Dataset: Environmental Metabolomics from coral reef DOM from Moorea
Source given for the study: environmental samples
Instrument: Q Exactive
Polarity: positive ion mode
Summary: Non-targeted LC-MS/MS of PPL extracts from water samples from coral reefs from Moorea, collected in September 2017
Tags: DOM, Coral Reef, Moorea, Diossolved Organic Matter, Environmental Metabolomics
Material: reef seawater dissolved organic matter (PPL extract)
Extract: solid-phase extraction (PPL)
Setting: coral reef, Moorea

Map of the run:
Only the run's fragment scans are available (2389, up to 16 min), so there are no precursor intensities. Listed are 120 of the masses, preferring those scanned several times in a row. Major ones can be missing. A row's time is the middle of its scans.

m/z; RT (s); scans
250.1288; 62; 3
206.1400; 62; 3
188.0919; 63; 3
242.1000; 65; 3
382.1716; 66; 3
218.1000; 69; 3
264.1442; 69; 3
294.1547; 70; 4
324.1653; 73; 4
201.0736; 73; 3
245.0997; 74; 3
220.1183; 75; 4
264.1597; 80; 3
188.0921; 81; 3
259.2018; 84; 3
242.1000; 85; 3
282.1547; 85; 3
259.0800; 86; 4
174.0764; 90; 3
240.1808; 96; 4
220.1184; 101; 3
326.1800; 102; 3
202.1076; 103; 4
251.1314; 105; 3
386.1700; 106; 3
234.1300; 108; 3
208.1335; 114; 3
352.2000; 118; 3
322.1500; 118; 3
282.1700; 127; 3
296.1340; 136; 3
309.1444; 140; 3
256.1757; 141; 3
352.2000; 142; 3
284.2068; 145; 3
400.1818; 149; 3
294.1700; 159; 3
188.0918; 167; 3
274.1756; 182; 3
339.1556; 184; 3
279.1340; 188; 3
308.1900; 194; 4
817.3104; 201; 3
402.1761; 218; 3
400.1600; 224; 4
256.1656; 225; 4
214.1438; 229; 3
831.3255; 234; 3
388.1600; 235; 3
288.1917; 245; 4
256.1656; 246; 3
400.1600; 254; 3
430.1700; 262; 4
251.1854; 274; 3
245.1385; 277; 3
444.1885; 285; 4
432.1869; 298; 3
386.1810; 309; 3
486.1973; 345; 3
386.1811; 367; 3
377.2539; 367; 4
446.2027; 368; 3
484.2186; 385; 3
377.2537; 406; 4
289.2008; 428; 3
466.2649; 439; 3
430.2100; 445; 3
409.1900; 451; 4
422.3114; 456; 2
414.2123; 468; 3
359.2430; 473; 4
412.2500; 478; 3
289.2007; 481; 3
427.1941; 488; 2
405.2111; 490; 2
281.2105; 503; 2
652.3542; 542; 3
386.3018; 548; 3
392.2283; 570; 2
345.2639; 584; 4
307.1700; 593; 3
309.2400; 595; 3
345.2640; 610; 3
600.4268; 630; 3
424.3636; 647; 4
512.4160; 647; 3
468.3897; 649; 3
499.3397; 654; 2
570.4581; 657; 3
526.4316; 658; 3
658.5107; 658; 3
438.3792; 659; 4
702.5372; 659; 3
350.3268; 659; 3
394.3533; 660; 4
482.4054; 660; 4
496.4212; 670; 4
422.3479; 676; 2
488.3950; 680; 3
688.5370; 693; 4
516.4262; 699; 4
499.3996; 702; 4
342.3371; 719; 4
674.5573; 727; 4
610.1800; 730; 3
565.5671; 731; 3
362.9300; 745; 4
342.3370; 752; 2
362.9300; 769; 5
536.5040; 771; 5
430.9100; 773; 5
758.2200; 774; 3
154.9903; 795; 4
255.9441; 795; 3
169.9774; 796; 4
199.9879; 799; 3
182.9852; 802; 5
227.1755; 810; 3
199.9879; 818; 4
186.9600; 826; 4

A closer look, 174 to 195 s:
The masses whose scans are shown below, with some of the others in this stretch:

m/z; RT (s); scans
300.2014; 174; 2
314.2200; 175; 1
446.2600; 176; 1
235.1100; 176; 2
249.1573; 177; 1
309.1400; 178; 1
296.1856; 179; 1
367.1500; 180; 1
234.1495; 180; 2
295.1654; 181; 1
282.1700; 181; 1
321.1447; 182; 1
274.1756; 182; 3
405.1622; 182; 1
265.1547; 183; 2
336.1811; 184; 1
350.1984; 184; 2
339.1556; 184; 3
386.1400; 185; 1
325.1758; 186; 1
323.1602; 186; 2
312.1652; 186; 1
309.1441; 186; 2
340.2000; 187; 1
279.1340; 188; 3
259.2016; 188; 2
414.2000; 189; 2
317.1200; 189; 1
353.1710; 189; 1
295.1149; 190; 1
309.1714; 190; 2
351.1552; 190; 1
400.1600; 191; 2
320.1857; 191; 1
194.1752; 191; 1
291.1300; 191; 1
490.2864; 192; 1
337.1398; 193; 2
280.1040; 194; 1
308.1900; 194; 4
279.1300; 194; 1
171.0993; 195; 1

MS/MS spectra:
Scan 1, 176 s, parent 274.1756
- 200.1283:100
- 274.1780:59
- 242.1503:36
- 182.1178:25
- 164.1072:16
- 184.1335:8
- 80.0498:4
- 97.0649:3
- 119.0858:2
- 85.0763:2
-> Precursor loses CH4O to 242.1503. Formula candidates: C12H24N3O4+, score 0.15. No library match.

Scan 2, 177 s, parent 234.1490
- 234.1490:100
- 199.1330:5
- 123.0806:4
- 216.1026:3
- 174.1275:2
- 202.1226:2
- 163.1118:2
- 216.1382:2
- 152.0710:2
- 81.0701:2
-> Precursor loses H2O to 216.1382, CH4O to 202.1226, C2H4O2 to 174.1275. Assigned ions: 174.1275 C12H16N+, 123.0806 C8H11O+. Ion formula C14H20NO2+; adduct and structure open. (p = 0.97)

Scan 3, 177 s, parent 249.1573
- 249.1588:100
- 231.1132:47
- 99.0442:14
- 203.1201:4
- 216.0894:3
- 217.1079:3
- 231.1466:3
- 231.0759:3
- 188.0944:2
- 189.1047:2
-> Ion formula C12H22N2NaO2+; adduct and structure open. This ion alone may not settle the call.

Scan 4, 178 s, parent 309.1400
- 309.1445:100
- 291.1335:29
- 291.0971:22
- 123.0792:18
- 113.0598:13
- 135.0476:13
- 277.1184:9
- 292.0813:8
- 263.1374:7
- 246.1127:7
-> No confident formula. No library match.

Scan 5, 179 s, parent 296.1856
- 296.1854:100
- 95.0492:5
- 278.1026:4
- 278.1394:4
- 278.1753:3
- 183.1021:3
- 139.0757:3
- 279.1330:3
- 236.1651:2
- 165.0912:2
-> Precursor loses H2O to 278.1753, C2H4O2 to 236.1651. Best ion formula, uncertain: C16H26NO4+. (p = 0.80)

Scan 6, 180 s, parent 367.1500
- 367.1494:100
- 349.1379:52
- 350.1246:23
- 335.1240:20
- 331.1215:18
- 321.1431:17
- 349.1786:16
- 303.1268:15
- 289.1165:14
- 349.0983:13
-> Precursor loses NH3 to 350.1246, CH4O to 335.1240. Likely formula C17H22N2O7 ([M+H]+, ion C17H23N2O7+). This scan alone may not settle the call. (p = 0.74)

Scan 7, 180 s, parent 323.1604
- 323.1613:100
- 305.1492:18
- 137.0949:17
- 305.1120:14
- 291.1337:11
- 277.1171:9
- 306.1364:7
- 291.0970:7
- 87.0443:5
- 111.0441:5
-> Precursor loses H2O to 305.1492, CH4O to 291.1337. Best ion formula, uncertain: C16H23N2O5+. This scan alone may not settle the call. (p = 0.80)

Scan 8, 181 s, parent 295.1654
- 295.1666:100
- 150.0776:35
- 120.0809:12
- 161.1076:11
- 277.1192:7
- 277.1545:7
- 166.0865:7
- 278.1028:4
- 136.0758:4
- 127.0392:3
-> Precursor loses H2O to 277.1545. Best ion formula, uncertain: C15H23N2O4+.

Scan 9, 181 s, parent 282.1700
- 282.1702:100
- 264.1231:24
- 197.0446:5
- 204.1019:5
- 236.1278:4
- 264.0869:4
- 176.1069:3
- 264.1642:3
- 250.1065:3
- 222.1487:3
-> Precursor loses C2H6O to 236.1278, C2H4O2 to 222.1487. Likely formula C15H23NO4 ([M+H]+, ion C15H24NO4+).

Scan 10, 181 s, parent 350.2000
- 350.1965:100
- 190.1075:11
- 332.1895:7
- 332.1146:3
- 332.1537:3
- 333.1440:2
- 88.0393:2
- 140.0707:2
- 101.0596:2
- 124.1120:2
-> Precursor loses H2O to 332.1895. Fragments with one fitting formula: 140.0707 C7H10NO2+, 124.1120 C8H14N+, 101.0596 C5H9O2+, 88.0393 C3H6NO2+. Formula candidates: C16H32NO5S+, score 0.29. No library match.

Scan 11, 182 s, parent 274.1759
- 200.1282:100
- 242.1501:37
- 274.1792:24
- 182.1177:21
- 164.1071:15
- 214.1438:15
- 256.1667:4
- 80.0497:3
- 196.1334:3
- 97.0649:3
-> Precursor loses CH4O to 242.1501. Formula candidates: C12H24N3O4+, score 0.88. Top candidate: [M+H]+ of C12H23N3O4. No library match.

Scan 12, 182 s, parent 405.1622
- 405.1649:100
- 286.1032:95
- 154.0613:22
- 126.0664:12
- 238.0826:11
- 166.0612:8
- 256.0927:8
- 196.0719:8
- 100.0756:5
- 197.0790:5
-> Fragments with one fitting formula: 154.0613 C6H8N3O2+, 126.0664 C5H8N3O+, 100.0756 C5H10NO+. Formula candidates: C15H25N4O9+, score 0.55. Top candidate: [M+H]+ of C15H24N4O9. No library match.

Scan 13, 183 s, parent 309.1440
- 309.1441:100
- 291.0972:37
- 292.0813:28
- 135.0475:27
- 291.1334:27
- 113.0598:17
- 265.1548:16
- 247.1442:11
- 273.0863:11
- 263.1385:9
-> Precursor loses H2O to 291.1334, CO2 to 265.1548, CH2O2 to 263.1385. Best ion formula, uncertain: C15H21N2O5+. This scan alone may not settle the call. (p = 0.89)

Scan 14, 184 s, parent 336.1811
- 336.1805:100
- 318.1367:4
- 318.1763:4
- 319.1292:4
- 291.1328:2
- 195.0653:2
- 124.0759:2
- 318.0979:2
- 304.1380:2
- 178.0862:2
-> Best ion formula, uncertain: C18H26NO5+. (p = 0.54)

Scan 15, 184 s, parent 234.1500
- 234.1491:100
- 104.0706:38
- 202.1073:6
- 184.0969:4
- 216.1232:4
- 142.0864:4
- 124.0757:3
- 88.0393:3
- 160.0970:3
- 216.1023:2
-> Best ion formula, uncertain: C14H20NO2+. (p = 0.88)

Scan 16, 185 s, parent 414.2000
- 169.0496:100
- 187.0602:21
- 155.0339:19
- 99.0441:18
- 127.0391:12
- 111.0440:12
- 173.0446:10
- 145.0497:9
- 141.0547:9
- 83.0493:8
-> Fragments with one fitting formula: 169.0496 C8H9O4+, 155.0339 C7H7O4+, 127.0391 C6H7O3+, 111.0440 C6H7O2+, 99.0441 C5H7O2+. No confident formula. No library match.

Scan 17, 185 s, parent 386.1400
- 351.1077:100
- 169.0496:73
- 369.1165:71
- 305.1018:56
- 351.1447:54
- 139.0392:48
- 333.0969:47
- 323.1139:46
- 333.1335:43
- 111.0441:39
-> Likely metal adduct ion. (p = 0.59)

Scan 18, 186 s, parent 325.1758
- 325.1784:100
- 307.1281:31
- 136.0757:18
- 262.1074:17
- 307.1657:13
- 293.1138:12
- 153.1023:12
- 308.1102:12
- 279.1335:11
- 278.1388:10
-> Precursor loses H2O to 307.1657, C2H6O to 279.1335. Fragments with one fitting formula: 153.1023 C8H13N2O+, 136.0757 C8H10NO+. Possible markers: 136.0757 (tyrosine immonium). No confident formula. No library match.

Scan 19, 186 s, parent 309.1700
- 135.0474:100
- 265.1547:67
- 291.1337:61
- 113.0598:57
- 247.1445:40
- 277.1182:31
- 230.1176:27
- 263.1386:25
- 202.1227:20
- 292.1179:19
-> Best ion formula, uncertain: C17H25O5+. This spectrum alone may not be enough to confirm it.

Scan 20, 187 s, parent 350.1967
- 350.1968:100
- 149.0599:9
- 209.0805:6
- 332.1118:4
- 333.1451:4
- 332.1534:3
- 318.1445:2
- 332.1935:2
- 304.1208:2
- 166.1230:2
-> Best ion formula, uncertain: C19H28NO5+. (p = 0.59)

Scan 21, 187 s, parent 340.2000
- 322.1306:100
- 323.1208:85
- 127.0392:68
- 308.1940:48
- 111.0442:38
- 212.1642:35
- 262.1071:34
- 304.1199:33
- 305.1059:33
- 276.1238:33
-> Fragments with one fitting formula: 127.0392 C6H7O3+, 111.0442 C6H7O2+. No confident formula. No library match.

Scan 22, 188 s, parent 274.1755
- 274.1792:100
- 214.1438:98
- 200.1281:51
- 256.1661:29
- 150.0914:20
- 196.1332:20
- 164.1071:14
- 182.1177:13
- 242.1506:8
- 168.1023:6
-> Precursor loses H2O to 256.1661. Fragments with one fitting formula: 168.1023 C9H14NO2+. Formula candidates: C12H24N3O4+, score 0.77. Top candidate: [M+H]+ of C12H23N3O4. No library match.

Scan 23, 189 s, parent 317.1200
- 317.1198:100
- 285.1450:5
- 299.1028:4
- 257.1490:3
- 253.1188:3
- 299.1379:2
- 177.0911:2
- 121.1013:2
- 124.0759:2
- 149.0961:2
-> Fragments with one fitting formula: 149.0961 C10H13O+, 121.1013 C9H13+. No confident formula. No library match.

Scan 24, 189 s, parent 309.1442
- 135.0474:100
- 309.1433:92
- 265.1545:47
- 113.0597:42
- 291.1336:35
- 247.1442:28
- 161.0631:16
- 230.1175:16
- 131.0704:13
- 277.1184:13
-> Precursor loses H2O to 291.1336, CH4O to 277.1184, CO2 to 265.1545. Ion formula C15H21N2O5+; adduct and structure open. This scan alone may not settle the call. (p = 0.94)

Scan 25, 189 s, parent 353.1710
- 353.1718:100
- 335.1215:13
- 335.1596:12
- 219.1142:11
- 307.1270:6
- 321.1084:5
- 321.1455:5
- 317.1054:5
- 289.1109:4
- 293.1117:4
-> Precursor loses H2O to 335.1596, CH4O to 321.1455. No confident formula. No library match.

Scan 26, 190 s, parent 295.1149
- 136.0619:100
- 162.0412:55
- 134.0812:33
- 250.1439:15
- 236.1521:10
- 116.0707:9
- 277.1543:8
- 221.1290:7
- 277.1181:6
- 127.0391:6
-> Likely formula C11H14N6O4 ([M+H]+, ion C11H15N6O4+). (p = 0.86).
Ranked candidates for C11H14N6O4 [M+H]+:
- NC(=O)Nc1ncnc2c1ncn2C1CC(O)C(CO)O1: 9%
- O=C(Nc1ncnc2nc[nH]c12)NC1COC(CO)C1O (in silico): 3%
- none of these: 88%

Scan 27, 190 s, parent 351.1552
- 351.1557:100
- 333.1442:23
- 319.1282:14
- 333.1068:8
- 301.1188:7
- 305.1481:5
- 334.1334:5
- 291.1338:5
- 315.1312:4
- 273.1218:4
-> Precursor loses H2O to 333.1442, CH4O to 319.1282, C2H4O2 to 291.1338. Best ion formula, uncertain: C17H23N2O6+. (p = 0.85)

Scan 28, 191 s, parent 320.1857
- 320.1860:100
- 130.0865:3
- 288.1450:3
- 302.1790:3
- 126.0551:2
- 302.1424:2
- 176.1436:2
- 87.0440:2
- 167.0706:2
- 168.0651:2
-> Ion formula C18H26NO4+; adduct and structure open. This scan alone may not settle the call. (p = 0.92)

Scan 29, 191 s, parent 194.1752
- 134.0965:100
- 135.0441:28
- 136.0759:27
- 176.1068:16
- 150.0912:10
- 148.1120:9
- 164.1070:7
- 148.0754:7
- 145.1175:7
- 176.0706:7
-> No confident formula. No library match.

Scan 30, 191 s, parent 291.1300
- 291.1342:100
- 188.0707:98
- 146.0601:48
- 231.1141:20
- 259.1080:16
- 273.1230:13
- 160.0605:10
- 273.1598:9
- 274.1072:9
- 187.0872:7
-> Fragments with one fitting formula: 160.0605 C6H10NO4+. No confident formula. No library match.

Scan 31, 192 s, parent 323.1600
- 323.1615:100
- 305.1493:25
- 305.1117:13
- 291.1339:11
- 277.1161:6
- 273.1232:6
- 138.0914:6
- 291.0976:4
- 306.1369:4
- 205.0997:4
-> Precursor loses H2O to 305.1493, CH4O to 291.1339. Best ion formula, uncertain: C16H23N2O5+. (p = 0.88)

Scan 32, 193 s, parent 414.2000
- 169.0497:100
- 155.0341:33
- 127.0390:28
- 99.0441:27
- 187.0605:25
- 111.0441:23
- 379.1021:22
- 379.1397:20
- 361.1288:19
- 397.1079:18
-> Fragments with one fitting formula: 169.0497 C8H9O4+, 155.0341 C7H7O4+, 127.0390 C6H7O3+, 111.0441 C6H7O2+, 99.0441 C5H7O2+. No confident formula. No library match.

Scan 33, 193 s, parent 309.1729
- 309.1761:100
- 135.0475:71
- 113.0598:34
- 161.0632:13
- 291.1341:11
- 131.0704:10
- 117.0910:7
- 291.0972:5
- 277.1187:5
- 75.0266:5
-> Fragments with one fitting formula: 131.0704 C6H11O3+, 117.0910 C6H13O2+. Formula candidates: C14H29O5S+, score 0.56. Top candidate: [M+H]+ of C14H28O5S. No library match.

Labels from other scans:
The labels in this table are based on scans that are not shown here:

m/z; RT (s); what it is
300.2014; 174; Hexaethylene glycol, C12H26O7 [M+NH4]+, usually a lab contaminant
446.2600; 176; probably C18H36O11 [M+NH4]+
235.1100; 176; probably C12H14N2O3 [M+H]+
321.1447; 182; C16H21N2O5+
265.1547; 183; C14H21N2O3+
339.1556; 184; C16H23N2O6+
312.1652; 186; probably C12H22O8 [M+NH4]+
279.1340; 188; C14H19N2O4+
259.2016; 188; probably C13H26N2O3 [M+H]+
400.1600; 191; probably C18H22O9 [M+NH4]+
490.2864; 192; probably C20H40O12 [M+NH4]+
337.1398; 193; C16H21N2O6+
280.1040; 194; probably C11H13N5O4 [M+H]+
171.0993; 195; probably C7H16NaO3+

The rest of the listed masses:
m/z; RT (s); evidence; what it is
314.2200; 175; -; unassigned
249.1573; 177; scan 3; probably C12H22N2NaO2+
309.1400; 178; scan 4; unassigned
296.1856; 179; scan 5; tentatively C16H26NO4+
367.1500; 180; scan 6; probably C17H22N2O7 [M+H]+
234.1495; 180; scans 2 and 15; C14H20NO2+
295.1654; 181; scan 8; tentatively C15H23N2O4+
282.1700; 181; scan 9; probably C15H23NO4 [M+H]+
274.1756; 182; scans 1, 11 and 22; unassigned
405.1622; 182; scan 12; unassigned
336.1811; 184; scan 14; tentatively C18H26NO5+
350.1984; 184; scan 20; tentatively C19H28NO5+
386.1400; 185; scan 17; probably a metal adduct ion
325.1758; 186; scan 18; unassigned
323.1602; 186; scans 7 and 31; tentatively C16H23N2O5+
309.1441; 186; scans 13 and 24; tentatively C15H21N2O5+
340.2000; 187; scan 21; unassigned
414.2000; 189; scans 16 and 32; unassigned
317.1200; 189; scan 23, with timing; probably [M+Na]+ of the molecule that gives 312.1652 (C12H22O8)
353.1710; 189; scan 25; unassigned
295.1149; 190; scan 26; probably C11H14N6O4 [M+H]+
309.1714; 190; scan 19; tentatively C17H25O5+
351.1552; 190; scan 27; tentatively C17H23N2O6+
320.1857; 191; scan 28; probably C18H26NO4+
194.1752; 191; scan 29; unassigned
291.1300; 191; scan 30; unassigned
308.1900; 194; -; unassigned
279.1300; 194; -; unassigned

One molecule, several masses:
- At 186 s, 2 masses probably come from one molecule, C12H22O8: 312.1652 [M+NH4]+ and 317.1200 [M+Na]+.